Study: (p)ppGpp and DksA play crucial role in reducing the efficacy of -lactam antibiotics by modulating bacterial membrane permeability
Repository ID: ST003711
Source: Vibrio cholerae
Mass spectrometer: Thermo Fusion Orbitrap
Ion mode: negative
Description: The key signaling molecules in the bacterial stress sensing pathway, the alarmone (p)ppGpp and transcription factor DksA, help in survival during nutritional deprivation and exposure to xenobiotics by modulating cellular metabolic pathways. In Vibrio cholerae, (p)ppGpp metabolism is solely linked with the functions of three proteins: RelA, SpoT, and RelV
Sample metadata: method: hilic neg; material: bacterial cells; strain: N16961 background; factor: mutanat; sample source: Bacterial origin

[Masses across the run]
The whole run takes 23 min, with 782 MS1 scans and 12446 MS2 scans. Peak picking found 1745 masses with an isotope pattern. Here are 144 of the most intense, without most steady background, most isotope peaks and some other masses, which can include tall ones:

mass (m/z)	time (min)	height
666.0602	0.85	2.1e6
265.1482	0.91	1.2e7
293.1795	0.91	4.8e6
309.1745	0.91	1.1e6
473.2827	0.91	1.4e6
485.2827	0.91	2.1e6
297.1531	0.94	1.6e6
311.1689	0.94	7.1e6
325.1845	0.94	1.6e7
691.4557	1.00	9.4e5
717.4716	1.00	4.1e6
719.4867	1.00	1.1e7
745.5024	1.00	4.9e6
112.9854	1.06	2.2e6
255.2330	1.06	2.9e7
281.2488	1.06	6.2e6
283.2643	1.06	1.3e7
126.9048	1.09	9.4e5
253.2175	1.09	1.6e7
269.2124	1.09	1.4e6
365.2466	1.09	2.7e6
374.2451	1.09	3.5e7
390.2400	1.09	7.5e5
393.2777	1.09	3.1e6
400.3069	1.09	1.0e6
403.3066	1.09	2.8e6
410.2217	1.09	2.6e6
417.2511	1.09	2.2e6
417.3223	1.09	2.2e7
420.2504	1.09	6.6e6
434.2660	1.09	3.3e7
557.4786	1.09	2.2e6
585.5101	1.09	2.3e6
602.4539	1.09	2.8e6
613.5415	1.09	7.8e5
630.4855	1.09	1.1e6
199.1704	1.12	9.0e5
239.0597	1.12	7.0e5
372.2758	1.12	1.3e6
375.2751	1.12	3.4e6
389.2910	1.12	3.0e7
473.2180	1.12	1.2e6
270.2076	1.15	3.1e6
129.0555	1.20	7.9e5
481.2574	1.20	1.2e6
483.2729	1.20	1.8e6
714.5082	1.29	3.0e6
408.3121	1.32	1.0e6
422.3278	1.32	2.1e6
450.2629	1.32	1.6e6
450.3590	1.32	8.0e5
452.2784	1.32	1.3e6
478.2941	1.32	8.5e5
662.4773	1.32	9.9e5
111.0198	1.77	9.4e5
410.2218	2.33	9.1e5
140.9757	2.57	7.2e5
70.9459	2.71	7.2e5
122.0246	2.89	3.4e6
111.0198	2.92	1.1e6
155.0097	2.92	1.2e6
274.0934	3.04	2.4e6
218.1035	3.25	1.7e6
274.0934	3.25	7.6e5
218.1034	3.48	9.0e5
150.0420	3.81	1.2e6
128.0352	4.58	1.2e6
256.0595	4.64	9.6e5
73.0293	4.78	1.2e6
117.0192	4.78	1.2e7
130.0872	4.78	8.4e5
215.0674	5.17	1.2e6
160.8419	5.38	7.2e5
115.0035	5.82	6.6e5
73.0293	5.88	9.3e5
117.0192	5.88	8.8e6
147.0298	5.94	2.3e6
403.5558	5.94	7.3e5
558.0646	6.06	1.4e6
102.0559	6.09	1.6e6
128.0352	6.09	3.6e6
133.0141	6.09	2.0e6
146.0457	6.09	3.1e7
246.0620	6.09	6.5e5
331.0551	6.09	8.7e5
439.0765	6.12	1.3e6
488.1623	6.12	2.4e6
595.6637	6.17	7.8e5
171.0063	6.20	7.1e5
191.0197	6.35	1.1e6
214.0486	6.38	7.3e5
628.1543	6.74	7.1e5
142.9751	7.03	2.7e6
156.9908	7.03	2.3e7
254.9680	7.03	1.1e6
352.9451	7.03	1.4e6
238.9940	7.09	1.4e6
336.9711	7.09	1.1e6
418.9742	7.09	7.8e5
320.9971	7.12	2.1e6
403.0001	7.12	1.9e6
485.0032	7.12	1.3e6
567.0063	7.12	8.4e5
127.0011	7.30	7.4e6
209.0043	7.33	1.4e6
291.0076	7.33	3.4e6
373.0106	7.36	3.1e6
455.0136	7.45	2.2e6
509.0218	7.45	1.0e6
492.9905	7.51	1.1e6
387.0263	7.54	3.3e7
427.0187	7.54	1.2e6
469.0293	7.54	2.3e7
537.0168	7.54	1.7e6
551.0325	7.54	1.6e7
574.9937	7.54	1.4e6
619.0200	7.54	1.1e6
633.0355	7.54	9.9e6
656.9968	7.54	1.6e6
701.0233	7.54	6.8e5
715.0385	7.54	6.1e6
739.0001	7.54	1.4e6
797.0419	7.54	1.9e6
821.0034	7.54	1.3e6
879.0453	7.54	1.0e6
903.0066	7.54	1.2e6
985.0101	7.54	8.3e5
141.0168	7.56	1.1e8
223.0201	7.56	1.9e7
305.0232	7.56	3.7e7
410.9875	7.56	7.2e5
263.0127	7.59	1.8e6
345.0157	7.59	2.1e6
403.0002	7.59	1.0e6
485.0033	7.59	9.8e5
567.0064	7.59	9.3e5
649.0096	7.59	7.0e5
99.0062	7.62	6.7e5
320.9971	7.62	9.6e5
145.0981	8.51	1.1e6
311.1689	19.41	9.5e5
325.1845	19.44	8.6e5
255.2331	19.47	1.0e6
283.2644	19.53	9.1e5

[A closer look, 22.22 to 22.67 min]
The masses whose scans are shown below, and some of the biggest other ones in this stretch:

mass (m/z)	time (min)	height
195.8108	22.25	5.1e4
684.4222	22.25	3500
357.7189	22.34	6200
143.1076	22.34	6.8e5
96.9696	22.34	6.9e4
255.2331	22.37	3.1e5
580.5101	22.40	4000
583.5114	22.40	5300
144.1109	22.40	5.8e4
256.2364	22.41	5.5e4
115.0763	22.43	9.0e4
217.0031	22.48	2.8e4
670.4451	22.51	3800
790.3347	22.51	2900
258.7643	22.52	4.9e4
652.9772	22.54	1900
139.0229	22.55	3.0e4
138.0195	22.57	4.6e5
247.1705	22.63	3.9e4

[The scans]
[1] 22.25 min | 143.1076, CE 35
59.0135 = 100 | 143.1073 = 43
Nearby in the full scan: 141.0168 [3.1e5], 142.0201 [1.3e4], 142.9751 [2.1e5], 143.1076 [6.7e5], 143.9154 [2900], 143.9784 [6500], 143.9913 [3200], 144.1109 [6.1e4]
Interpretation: C8H15O2-; most likely C8H16O2 as [M-H]-. No structure assigned. A better scan would help confirm this.
Assigned peaks:
  59.0135 C2H3O2- (C6H12 lost)
  143.1073 C8H15O2- (precursor)
Chance of each structure for C8H16O2 [M-H]-:
  Hexyl acetate, CCCCCCOC(C)=O 0.22
  not listed 0.78

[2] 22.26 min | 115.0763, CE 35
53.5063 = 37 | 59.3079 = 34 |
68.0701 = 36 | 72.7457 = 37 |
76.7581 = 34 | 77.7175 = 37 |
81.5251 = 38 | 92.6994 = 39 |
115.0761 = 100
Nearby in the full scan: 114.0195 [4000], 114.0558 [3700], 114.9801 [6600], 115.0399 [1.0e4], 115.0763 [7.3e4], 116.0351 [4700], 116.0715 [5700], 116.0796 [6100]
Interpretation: Best ion formula, uncertain: C6H11O2-. A better scan would help confirm this. Much of the strong signal is not assigned to this ion.

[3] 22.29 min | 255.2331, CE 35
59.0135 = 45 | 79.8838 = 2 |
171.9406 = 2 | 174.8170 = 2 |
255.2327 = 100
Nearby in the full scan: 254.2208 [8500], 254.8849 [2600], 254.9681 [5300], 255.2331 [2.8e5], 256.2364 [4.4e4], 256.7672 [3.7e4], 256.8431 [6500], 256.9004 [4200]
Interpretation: C16H31O2-; most likely C16H32O2 as [M-H]-. No structure assigned.
Assigned peaks:
  59.0135 C2H3O2-
  255.2327 C16H31O2- (precursor)
Chance of each structure for C16H32O2 [M-H]-:
  tetradecan-2-yl acetate, CCCCCCCCCCCCC(C)OC(C)=O 0.07
  tetradecan-6-yl acetate, CCCCCCCCC(CCCCC)OC(C)=O 0.06
  Tetradecyl acetate, CCCCCCCCCCCCCCOC(C)=O 0.06
  tetradecan-7-yl acetate, CCCCCCCC(CCCCCC)OC(C)=O 0.05
  not listed 0.76

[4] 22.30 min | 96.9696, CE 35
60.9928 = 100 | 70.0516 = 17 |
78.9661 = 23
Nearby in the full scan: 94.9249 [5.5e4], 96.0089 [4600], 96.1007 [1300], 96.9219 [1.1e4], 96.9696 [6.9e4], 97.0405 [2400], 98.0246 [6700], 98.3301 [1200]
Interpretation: Best ion formula, uncertain: CH2ClO3-. A better scan would help confirm this.
Assigned peaks:
  60.9928 CHO3- (HCl lost)

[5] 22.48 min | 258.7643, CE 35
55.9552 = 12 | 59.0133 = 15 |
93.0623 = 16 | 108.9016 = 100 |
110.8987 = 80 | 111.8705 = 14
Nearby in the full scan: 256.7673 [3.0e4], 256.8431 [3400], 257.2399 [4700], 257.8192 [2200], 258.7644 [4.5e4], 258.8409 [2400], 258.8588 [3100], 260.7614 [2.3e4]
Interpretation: Reads as inorganic or metal-containing ion.

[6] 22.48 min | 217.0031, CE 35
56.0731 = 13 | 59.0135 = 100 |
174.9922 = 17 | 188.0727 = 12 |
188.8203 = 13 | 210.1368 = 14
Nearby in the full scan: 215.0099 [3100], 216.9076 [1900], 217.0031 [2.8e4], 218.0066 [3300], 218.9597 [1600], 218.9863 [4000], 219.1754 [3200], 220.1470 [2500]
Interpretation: Candidate ion formulas, none certain: C4H11O6P2-, score 0.15. Mass differences fit C2H2O to 174.9922.

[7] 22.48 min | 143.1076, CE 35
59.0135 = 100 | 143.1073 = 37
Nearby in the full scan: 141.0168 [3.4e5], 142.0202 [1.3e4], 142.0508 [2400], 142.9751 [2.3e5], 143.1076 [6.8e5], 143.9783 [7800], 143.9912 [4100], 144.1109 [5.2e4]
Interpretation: C8H15O2-; most likely C8H16O2 as [M-H]-. No structure assigned.
Assigned peaks:
  59.0135 C2H3O2- (C6H12 lost)
  143.1073 C8H15O2- (precursor)
Chance of each structure for C8H16O2 [M-H]-:
  Hexyl acetate, CCCCCCOC(C)=O 0.19
  not listed 0.81

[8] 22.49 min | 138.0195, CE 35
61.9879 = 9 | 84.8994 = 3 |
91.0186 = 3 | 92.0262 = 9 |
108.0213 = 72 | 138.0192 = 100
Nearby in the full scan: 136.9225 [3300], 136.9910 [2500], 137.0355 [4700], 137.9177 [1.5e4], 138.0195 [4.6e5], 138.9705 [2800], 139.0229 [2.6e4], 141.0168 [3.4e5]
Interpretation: Ion formula C6H4NO3-; adduct and structure open.

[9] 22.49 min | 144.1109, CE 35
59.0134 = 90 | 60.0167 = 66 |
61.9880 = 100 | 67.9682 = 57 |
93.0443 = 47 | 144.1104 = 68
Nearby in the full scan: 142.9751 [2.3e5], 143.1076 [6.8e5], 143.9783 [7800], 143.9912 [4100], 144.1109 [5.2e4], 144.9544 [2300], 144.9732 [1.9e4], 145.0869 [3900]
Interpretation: Best ion formula, uncertain: C8H15O2-. What was isolated is the M+1 isotope of that ion.

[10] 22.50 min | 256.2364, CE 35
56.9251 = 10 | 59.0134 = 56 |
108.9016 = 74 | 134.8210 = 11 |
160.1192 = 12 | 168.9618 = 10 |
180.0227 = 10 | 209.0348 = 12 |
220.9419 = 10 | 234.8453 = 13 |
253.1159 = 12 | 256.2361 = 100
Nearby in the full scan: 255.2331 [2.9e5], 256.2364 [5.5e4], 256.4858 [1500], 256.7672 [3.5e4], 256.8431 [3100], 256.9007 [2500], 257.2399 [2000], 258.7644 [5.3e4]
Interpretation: Ion formula C16H31O2-; adduct and structure open. What was isolated is the M+1 isotope of that ion.

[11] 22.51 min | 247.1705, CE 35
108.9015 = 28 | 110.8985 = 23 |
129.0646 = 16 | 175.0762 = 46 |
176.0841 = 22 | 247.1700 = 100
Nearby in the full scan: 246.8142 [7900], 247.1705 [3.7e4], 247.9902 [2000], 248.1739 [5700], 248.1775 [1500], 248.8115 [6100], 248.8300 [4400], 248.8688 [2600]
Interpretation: C16H23O2-; most likely C16H24O2 as [M-H]-. No structure assigned.
Assigned peaks:
  175.0762 C11H11O2- (C5H12 lost)
  176.0841 C11H12O2-•
  247.1700 C16H23O2- (precursor)

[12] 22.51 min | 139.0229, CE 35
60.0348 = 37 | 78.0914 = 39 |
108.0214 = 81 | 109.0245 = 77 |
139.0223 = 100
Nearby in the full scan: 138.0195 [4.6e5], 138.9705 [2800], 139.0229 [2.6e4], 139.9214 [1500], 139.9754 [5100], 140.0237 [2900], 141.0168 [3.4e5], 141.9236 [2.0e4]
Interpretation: Ion formula C6H4NO3-; adduct and structure open. What was isolated is the M+1 isotope of that ion.

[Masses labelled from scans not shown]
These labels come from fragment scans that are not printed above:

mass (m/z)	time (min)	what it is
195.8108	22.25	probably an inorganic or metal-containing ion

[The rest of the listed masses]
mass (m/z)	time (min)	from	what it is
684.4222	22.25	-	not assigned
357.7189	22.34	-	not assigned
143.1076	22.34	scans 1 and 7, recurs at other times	probably C8H16O2 [M-H]- (perhaps background, or a peak's tail)
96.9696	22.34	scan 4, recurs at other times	tentatively CH2ClO3- (perhaps background, or a peak's tail)
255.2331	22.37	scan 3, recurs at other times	probably C16H32O2 [M-H]- (perhaps background, or a peak's tail)
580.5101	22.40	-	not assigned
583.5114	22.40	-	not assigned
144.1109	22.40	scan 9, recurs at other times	perhaps an isotope peak of C8H15O2- (perhaps background, or a peak's tail)
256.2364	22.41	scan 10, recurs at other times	perhaps an isotope peak of C16H31O2- (perhaps background, or a peak's tail)
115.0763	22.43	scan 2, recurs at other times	tentatively C6H11O2- (the spectrum may be mixed) (perhaps background, or a peak's tail)
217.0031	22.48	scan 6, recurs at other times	not assigned (perhaps background, or a peak's tail)
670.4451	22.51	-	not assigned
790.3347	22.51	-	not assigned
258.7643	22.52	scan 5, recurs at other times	probably an inorganic or metal-containing ion (perhaps background, or a peak's tail)
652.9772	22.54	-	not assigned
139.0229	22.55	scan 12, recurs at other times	perhaps an isotope peak of C6H4NO3- (perhaps background, or a peak's tail)
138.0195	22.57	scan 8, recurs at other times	probably C6H4NO3- (perhaps background, or a peak's tail)
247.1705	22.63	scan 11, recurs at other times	probably C16H24O2 [M-H]- (perhaps background, or a peak's tail)